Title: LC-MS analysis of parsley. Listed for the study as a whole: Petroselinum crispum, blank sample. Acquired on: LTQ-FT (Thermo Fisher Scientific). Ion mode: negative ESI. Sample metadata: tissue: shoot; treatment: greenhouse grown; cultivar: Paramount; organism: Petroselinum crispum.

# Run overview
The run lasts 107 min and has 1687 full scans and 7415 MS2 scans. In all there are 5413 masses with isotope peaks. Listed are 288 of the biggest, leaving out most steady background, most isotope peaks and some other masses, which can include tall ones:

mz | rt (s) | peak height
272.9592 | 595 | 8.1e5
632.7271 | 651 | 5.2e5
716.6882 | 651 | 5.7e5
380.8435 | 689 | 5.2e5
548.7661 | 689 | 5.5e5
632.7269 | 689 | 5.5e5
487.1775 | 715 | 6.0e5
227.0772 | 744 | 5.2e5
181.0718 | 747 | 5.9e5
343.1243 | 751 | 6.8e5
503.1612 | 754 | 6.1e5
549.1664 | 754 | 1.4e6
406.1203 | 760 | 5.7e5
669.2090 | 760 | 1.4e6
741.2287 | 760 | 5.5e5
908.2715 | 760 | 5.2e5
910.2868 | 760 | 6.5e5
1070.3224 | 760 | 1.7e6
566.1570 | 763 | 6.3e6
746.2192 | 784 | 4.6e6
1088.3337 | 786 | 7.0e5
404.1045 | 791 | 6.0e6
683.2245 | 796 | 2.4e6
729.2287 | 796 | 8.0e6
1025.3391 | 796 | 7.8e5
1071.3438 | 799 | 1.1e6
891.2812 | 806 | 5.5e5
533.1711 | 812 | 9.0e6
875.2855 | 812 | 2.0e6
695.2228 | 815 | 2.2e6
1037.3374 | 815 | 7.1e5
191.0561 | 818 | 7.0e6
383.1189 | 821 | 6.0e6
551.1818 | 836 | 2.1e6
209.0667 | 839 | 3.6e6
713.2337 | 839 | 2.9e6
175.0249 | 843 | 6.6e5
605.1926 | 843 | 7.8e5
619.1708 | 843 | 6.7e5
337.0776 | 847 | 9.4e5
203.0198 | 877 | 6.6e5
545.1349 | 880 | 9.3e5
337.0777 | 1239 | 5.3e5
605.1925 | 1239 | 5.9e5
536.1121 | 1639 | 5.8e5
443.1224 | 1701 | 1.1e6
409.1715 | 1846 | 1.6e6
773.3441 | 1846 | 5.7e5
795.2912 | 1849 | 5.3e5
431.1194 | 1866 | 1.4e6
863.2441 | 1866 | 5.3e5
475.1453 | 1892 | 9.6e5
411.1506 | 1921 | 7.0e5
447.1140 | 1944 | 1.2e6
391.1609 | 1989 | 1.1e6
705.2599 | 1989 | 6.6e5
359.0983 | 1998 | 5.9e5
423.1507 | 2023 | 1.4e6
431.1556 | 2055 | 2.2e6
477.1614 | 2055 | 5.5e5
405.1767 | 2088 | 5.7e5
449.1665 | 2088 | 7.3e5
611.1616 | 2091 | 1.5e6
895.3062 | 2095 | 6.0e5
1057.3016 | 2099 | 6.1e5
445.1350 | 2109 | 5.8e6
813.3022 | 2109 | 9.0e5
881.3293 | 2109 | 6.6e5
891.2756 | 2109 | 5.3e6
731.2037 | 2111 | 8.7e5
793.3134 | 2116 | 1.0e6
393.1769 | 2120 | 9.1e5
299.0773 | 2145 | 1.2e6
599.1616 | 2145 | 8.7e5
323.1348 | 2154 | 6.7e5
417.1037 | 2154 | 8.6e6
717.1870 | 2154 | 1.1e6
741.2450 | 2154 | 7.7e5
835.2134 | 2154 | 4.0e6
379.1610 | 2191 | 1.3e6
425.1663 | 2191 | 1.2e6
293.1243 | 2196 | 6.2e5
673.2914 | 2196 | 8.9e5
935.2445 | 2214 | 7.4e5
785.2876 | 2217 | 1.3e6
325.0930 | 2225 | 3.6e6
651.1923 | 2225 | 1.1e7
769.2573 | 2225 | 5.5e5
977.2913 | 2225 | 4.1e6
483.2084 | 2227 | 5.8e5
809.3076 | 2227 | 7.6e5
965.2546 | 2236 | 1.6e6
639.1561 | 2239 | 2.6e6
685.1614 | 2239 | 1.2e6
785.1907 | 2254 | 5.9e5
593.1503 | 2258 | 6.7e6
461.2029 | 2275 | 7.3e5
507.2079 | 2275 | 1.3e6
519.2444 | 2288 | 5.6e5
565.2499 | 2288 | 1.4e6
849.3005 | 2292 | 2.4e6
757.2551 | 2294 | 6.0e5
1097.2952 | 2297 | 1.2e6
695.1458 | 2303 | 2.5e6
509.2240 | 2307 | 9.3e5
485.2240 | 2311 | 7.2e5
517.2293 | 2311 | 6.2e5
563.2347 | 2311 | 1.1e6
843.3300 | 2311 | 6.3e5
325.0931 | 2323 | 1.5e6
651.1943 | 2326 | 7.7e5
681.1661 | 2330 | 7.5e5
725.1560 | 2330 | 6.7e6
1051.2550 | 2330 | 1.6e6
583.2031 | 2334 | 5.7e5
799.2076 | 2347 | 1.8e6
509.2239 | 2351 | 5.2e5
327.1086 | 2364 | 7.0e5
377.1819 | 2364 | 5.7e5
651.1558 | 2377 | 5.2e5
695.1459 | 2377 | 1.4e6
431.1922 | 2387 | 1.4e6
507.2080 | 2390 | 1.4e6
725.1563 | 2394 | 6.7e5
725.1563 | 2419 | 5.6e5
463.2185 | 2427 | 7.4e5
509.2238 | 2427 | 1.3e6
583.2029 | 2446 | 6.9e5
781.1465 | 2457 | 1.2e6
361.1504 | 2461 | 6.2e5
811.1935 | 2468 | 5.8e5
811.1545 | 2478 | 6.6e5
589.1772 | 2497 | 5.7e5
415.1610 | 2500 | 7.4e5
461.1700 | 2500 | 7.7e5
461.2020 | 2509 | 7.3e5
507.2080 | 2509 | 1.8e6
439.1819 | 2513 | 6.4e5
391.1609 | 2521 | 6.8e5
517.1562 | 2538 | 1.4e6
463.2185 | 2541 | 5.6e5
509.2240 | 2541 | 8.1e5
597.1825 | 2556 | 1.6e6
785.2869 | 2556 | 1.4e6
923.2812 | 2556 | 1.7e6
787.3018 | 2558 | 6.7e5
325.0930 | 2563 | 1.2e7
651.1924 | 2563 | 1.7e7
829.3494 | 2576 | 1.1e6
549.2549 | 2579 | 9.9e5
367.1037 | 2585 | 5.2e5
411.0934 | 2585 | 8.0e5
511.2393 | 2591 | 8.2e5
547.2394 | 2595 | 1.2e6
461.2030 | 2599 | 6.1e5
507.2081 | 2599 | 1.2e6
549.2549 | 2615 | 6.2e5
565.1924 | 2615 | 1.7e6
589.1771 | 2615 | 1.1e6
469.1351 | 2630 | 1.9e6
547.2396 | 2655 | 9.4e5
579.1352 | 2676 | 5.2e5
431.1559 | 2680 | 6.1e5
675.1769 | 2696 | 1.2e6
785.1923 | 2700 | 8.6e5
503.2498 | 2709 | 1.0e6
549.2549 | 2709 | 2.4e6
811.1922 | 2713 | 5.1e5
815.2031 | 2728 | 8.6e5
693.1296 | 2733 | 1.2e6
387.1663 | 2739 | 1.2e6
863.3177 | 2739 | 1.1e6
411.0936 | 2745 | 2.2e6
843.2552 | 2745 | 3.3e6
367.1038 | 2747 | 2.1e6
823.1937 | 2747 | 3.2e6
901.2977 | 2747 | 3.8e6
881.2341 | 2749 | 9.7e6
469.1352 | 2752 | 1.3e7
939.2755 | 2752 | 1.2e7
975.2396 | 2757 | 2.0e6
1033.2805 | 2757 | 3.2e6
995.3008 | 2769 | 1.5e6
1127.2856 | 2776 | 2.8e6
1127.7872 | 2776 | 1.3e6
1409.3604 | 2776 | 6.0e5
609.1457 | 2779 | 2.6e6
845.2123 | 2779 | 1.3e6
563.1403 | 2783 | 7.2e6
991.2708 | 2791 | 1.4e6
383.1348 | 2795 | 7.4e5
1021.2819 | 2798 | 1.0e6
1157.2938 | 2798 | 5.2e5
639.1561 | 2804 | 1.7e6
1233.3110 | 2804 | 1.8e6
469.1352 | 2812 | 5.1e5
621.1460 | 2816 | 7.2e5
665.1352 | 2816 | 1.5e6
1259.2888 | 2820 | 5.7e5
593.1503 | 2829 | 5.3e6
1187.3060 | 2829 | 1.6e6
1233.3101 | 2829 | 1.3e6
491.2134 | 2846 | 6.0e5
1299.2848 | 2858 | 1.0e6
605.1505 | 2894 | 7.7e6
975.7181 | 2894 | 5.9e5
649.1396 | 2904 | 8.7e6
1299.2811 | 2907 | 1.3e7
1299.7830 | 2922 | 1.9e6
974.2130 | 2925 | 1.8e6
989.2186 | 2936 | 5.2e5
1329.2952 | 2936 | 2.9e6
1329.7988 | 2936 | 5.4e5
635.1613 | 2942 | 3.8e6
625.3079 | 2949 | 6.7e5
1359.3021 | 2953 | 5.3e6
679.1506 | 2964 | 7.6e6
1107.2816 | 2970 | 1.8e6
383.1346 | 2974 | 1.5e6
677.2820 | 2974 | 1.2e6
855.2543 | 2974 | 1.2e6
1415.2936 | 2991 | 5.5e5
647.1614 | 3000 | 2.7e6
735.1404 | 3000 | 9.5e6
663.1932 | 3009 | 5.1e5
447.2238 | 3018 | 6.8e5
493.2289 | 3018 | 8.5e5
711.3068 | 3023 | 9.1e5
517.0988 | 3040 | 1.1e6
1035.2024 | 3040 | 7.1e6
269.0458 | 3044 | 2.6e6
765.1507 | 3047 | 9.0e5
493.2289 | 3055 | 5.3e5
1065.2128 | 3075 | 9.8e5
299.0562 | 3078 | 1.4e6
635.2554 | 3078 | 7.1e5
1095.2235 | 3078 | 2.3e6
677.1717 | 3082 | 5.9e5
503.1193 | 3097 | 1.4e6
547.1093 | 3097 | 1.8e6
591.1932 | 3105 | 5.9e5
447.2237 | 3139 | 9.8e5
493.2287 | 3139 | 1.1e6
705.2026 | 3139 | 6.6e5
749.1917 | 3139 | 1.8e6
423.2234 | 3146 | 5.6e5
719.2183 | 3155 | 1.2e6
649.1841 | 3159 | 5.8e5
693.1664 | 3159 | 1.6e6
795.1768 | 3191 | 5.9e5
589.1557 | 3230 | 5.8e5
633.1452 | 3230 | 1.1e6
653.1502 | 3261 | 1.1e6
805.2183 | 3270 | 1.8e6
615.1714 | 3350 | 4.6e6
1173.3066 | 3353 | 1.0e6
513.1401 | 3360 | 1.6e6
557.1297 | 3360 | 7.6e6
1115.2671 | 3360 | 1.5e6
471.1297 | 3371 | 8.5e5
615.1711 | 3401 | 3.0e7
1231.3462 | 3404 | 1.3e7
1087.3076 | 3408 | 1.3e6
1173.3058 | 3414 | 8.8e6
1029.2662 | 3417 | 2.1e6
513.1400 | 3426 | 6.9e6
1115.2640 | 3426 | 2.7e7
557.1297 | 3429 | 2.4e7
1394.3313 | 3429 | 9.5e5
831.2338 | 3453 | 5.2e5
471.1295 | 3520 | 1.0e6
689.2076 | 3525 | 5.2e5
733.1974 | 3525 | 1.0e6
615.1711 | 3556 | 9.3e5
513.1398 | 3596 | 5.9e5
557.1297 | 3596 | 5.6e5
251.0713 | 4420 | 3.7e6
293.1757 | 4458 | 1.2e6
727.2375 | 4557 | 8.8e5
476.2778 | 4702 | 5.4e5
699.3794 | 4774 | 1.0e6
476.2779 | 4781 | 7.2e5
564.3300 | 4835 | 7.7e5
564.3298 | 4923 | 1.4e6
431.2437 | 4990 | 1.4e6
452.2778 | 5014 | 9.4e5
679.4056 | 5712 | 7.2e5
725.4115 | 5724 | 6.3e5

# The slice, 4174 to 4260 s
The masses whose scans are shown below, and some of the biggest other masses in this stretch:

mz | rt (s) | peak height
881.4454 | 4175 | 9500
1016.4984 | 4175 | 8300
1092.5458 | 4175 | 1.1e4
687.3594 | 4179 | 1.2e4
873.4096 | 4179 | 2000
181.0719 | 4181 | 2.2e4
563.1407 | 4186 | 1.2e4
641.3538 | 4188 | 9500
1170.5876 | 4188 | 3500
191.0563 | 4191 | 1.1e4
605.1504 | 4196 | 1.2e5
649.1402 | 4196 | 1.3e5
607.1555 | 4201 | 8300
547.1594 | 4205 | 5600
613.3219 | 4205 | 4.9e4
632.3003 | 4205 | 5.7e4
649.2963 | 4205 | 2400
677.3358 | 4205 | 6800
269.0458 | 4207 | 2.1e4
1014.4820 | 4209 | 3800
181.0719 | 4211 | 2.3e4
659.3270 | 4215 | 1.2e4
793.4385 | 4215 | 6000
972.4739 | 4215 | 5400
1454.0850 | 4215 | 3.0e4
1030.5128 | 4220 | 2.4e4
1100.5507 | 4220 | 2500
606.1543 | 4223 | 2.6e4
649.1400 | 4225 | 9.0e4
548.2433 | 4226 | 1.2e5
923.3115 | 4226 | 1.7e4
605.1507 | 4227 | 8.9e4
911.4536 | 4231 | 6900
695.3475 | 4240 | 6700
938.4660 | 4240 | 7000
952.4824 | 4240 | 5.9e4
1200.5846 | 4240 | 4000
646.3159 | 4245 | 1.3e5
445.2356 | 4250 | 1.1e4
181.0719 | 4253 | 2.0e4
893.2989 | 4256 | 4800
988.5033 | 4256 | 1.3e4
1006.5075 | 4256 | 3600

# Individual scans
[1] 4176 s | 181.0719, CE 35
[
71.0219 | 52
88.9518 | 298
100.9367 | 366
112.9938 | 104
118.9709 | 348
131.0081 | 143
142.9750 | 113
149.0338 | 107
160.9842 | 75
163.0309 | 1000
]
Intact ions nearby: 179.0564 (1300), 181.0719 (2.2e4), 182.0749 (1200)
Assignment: Best ion formula, uncertain: C6H13O6-. This scan alone may not settle the call. Much of the strong signal is not assigned to this ion.

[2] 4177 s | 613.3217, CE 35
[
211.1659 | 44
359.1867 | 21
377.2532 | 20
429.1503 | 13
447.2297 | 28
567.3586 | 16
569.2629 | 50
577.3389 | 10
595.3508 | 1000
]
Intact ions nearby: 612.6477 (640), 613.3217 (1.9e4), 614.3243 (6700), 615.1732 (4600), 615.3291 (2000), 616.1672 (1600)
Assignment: Best ion formula, uncertain: C31H49O12-. This scan alone may not settle the call. Much of the strong signal is not assigned to this ion.

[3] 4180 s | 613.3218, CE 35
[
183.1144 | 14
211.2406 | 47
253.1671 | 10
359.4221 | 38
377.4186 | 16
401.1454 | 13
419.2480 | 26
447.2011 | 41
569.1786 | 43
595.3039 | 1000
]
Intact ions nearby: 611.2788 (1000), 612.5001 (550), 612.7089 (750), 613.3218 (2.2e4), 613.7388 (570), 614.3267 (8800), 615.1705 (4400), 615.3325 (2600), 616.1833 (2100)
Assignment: Best ion formula, uncertain: C31H49O12-. This scan alone may not settle the call.

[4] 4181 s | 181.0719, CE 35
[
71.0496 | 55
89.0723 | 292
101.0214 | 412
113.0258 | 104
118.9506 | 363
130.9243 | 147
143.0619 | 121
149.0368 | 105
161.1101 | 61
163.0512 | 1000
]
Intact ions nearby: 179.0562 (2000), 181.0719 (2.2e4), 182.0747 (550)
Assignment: Best ion formula, uncertain: C6H13O6-. Much of the strong signal is not assigned to this ion.

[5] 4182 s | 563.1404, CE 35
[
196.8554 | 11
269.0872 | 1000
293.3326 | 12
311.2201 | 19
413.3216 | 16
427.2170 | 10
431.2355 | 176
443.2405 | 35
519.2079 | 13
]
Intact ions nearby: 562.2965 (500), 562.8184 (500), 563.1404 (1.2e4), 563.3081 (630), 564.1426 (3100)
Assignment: Best ion formula, uncertain: C26H27O14-. This scan alone may not settle the call. Estimated probability 0.72.
Possible structures for C25H26O12 [M+HCOO]- (probability): 6'-Malonyl-3-Glu Medicarpin (NMR), COc1ccc2c(c1)OC1c3ccc(OC4OC(COC(=O)CC(=O)O)C(O)C(O)C4O)cc3OCC21: 17%; none of these: 83%
Peak assignments: 269.0872 C9H17O9-

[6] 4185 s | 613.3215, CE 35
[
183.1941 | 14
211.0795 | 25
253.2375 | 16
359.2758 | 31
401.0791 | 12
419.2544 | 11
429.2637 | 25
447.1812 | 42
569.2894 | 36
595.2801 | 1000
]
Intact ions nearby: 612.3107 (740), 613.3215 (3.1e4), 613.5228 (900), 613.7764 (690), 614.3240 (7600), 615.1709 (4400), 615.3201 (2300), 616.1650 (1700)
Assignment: Best ion formula, uncertain: C31H49O12-. This scan alone may not settle the call. Much of the strong signal is not assigned to this ion.

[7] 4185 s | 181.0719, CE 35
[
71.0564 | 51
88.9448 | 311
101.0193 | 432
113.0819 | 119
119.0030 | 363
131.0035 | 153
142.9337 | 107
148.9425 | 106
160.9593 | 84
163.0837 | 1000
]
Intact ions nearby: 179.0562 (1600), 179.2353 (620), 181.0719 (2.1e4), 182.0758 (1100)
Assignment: Best ion formula, uncertain: C6H13O6-. Much of the strong signal is not assigned to this ion.

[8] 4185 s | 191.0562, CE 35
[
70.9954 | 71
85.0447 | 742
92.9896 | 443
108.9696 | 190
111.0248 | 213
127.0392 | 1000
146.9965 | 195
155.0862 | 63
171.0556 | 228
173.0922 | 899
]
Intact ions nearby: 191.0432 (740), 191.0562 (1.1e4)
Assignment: Likely formula C7H12O6 ([M-H]-, ion C7H11O6-). Much of the strong signal is not assigned to this ion.

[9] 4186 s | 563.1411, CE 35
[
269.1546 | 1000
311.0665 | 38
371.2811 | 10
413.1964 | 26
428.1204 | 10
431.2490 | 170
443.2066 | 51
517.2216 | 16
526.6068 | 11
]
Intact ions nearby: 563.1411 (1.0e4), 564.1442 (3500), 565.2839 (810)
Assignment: Likely formula C26H28O14 ([M-H]-, ion C26H27O14-). This scan alone may not settle the call. Estimated probability 0.92.
Possible structures for C26H28O14 [M-H]- (probability): Apiin, O=c1cc(-c2ccc(O)cc2)oc2cc(OC3OC(CO)C(O)C(O)C3OC3OCC(O)(CO)C3O)cc(O)c12: 26%; 7-O-[beta-arabinopyranosyl-(1->6)-glucosyl]apigenin, O=c1cc(-c2ccc(O)cc2)oc2cc(OC3OC(COC4OCC(O)C(O)C4O)C(O)C(O)C3O)cc(O)c12: 4%; none of these: 70%
Peak assignments: 269.1546 C18H21O2-

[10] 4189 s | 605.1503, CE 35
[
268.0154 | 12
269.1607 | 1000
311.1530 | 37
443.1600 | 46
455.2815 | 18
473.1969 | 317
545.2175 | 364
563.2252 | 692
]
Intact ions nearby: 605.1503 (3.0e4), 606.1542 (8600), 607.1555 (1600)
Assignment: Best ion formula, uncertain: C28H29O15-. This scan alone may not settle the call. Much of the strong signal is not assigned to this ion.

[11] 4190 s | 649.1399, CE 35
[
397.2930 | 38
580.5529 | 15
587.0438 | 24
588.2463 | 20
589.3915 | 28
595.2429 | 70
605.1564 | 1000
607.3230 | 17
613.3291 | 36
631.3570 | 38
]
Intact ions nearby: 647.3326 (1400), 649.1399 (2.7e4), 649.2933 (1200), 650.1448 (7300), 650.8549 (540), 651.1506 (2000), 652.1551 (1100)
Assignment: Candidate ion formulas, none certain: C22H34O20P-, score 0.13.

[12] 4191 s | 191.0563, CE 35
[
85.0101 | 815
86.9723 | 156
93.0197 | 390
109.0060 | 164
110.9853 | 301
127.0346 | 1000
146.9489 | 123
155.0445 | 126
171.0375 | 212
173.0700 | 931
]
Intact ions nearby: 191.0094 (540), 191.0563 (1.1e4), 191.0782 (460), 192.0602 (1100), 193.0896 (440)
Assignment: Best ion formula, uncertain: C7H11O6-. This scan alone may not settle the call. Much of the strong signal is not assigned to this ion.

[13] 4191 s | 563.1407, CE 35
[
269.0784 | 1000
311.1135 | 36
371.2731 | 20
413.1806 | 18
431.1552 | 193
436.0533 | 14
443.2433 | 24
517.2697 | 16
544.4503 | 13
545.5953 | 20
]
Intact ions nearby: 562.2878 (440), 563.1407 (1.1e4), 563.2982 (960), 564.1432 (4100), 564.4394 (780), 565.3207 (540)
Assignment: Ion formula C26H27O14-; adduct and structure open. This scan alone may not settle the call. Much of the strong signal is not assigned to this ion.

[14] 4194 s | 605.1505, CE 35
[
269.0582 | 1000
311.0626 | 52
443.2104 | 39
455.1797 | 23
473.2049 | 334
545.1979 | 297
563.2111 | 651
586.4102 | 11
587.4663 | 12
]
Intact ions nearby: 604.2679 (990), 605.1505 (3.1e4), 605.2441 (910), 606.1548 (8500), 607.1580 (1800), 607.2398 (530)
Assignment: Best ion formula, uncertain: C28H29O15-. This scan alone may not settle the call. Much of the strong signal is not assigned to this ion.

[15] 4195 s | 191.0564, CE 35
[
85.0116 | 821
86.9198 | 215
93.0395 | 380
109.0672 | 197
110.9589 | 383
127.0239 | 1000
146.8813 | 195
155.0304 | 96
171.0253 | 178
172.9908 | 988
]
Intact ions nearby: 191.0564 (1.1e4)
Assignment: Best ion formula, uncertain: C7H11O6-. This scan alone may not settle the call. Much of the strong signal is not assigned to this ion.

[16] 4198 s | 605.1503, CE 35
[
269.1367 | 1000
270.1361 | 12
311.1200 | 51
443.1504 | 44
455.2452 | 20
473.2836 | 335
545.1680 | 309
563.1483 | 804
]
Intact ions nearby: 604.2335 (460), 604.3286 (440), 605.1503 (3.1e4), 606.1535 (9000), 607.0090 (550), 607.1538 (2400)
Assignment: Best ion formula, uncertain: C28H29O15-. This scan alone may not settle the call. Much of the strong signal is not assigned to this ion.

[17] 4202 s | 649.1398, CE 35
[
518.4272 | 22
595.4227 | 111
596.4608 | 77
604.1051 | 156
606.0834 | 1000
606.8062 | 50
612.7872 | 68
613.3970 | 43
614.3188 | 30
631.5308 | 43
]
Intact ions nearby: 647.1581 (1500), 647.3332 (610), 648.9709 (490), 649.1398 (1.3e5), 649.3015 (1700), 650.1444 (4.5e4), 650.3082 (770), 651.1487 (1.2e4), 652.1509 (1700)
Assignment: Candidate ion formulas, none certain: C22H34O20P-, score 0.10.

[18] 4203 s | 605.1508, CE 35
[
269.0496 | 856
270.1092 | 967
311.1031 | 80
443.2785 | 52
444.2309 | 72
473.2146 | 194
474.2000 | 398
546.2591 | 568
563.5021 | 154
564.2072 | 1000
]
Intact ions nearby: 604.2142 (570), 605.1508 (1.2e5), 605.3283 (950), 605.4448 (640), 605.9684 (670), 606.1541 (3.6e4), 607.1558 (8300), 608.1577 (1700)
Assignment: Best ion formula, uncertain: C28H29O15-. This scan alone may not settle the call. Much of the strong signal is not assigned to this ion.

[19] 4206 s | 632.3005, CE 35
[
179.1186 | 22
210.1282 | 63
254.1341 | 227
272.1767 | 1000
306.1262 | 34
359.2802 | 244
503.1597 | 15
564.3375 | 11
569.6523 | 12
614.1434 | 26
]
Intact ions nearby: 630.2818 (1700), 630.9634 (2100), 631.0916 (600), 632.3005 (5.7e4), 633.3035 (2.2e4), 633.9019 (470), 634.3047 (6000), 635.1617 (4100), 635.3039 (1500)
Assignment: Candidate ion formulas, none certain: C32H46N3O8S-, score 0.10.

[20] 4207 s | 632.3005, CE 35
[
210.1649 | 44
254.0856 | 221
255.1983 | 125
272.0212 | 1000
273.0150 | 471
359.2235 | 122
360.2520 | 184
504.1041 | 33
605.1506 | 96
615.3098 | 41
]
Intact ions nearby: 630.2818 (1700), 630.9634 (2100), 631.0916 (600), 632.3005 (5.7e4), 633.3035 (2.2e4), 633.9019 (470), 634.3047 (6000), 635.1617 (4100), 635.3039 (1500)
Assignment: Candidate ion formulas, none certain: C32H46N3O8S-, score 0.12.

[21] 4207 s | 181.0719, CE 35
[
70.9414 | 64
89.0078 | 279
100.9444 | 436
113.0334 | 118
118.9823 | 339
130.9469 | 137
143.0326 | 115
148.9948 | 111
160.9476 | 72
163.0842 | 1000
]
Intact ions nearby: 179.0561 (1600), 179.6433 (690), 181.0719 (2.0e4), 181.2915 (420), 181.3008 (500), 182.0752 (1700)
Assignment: Best ion formula, uncertain: C6H13O6-. This scan alone may not settle the call. Much of the strong signal is not assigned to this ion.

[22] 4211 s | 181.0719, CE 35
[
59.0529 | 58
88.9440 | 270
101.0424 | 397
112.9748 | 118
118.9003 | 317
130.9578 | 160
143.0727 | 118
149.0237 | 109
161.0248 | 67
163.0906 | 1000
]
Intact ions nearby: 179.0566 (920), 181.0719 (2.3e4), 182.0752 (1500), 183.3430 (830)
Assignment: Best ion formula, uncertain: C6H13O6-. Much of the strong signal is not assigned to this ion.

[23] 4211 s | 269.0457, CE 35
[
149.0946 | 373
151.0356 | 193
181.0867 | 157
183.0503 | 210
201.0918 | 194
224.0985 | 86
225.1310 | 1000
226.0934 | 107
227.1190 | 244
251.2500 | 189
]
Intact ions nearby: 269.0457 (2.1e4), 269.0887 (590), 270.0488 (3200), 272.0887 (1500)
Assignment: Best ion formula, uncertain: C15H9O5-. Much of the strong signal is not assigned to this ion.

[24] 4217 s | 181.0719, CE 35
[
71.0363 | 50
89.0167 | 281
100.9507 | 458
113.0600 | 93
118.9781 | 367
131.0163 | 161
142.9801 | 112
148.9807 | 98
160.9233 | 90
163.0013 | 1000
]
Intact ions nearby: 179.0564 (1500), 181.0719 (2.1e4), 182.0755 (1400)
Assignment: Best ion formula, uncertain: C6H13O6-. This scan alone may not settle the call. Much of the strong signal is not assigned to this ion.

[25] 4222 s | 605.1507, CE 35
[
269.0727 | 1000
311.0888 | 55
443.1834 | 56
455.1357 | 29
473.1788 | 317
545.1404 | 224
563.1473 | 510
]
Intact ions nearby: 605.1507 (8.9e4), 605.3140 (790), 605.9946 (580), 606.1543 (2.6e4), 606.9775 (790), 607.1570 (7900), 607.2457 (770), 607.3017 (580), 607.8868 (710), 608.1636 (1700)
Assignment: Best ion formula, uncertain: C28H29O15-. This scan alone may not settle the call. Much of the strong signal is not assigned to this ion.

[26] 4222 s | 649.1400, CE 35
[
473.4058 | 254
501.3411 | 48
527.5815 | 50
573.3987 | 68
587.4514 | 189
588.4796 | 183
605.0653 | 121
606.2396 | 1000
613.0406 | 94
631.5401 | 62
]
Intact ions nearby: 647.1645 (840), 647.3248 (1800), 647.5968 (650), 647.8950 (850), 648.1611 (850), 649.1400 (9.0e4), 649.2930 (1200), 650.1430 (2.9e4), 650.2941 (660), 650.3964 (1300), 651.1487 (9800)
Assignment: Best ion formula, uncertain: C29H29O17-. Much of the strong signal is not assigned to this ion.

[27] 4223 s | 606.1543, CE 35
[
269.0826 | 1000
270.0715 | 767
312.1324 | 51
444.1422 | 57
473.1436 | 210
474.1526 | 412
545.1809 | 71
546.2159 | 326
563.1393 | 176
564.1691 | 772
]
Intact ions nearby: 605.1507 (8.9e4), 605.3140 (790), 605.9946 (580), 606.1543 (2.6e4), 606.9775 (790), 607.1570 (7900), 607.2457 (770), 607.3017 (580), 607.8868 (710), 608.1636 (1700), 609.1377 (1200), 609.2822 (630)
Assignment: Best ion formula, uncertain: C28H29O15-. What was isolated is the M+1 isotope of that ion.

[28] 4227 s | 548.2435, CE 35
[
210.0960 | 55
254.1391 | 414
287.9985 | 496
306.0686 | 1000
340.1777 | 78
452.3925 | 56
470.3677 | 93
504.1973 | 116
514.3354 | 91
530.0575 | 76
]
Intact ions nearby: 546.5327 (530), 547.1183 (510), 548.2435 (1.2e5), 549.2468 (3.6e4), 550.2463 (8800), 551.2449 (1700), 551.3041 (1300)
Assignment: Candidate ion formulas, none certain: C27H38N3O7S-, score 0.13.

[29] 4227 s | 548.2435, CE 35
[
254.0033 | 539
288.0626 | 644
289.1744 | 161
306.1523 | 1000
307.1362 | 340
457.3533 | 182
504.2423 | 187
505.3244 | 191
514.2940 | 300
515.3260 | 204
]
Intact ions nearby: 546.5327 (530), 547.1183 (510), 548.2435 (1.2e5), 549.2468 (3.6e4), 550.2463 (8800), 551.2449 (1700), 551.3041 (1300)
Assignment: Candidate ion formulas, none certain: C27H38N3O7S-, score 0.28.

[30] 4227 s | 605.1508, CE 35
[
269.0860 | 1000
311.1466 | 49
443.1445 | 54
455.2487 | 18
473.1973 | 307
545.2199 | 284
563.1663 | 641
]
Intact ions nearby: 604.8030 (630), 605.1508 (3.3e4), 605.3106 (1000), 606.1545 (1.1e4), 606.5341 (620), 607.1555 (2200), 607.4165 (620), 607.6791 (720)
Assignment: Best ion formula, uncertain: C28H29O15-. This scan alone may not settle the call. Much of the strong signal is not assigned to this ion.

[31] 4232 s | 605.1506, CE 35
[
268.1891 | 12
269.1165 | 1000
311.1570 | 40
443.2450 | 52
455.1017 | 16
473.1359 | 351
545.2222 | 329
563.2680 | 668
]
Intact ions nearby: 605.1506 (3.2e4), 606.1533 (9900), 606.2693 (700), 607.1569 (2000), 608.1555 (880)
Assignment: Best ion formula, uncertain: C28H29O15-. This scan alone may not settle the call. Much of the strong signal is not assigned to this ion.

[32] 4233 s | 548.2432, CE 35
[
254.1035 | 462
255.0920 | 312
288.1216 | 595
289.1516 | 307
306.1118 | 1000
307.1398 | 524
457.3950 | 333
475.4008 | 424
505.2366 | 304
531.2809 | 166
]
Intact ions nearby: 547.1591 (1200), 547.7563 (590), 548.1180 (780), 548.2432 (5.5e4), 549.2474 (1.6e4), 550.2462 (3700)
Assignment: Mass differences fit HNCO to 505.2366. Candidate ion formulas, none certain: C27H38N3O7S-, score 0.09.

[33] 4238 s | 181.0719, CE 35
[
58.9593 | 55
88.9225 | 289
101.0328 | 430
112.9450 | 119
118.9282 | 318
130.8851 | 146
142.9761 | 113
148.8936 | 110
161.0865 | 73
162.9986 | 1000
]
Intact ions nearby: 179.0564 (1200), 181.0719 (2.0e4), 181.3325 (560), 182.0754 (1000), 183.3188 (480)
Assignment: Best ion formula, uncertain: C6H13O6-. This scan alone may not settle the call. Much of the strong signal is not assigned to this ion.

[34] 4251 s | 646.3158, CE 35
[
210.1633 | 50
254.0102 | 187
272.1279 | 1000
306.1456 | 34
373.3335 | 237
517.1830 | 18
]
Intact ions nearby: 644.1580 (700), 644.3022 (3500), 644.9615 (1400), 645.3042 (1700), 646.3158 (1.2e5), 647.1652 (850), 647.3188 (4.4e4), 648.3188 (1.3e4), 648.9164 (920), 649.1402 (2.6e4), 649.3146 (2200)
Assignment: No confident match or formula.

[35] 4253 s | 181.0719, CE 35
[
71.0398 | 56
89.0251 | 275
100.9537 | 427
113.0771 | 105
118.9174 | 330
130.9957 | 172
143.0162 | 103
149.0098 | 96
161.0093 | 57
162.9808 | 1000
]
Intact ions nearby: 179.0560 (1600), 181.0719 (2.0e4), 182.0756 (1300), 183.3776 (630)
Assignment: Best ion formula, uncertain: C6H13O6-. Much of the strong signal is not assigned to this ion.

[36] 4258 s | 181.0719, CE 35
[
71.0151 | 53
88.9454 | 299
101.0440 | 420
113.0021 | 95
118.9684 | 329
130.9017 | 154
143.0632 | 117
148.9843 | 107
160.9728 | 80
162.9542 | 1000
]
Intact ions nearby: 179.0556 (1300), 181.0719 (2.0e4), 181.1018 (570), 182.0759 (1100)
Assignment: Best ion formula, uncertain: C6H13O6-. Much of the strong signal is not assigned to this ion.

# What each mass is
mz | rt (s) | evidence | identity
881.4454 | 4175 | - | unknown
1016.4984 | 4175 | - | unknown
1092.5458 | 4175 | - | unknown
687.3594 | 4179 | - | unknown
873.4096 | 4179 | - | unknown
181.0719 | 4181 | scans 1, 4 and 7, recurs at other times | tentatively C6H13O6- (the spectrum may be mixed) (perhaps background, or a peak's tail)
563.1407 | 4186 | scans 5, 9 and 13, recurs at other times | probably C26H28O14 [M-H]- (perhaps background, or a peak's tail)
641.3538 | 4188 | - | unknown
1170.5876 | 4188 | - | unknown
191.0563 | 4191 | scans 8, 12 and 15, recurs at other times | probably C7H12O6 [M-H]- (the spectrum may be mixed) (perhaps background, or a peak's tail)
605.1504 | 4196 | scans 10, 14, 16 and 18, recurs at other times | tentatively C28H29O15- (the spectrum may be mixed) (perhaps background, or a peak's tail)
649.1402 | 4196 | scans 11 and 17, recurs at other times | unknown (perhaps background, or a peak's tail)
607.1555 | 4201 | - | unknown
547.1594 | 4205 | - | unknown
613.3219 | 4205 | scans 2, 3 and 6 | tentatively C31H49O12- (the spectrum may be mixed)
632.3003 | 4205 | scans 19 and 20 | unknown
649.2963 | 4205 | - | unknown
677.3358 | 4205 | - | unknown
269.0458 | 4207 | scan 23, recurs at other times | tentatively C15H9O5- (the spectrum may be mixed) (perhaps background, or a peak's tail)
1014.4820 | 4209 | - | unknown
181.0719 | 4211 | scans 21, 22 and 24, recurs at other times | tentatively C6H13O6- (the spectrum may be mixed) (perhaps background, or a peak's tail)
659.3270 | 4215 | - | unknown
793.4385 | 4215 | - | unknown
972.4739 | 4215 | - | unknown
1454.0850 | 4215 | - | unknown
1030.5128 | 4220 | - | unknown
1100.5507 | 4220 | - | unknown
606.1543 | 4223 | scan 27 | perhaps an isotope peak of C28H29O15-
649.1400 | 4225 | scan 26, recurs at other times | tentatively C29H29O17- (the spectrum may be mixed) (perhaps background, or a peak's tail)
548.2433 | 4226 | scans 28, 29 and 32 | unknown
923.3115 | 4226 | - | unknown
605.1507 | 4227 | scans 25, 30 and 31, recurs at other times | tentatively C28H29O15- (the spectrum may be mixed) (perhaps background, or a peak's tail)
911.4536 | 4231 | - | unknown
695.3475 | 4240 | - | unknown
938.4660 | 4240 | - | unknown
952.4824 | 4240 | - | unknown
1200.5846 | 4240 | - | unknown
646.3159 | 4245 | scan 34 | unknown
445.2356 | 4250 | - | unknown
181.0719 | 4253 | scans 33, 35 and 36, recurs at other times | tentatively C6H13O6- (the spectrum may be mixed) (perhaps background, or a peak's tail)
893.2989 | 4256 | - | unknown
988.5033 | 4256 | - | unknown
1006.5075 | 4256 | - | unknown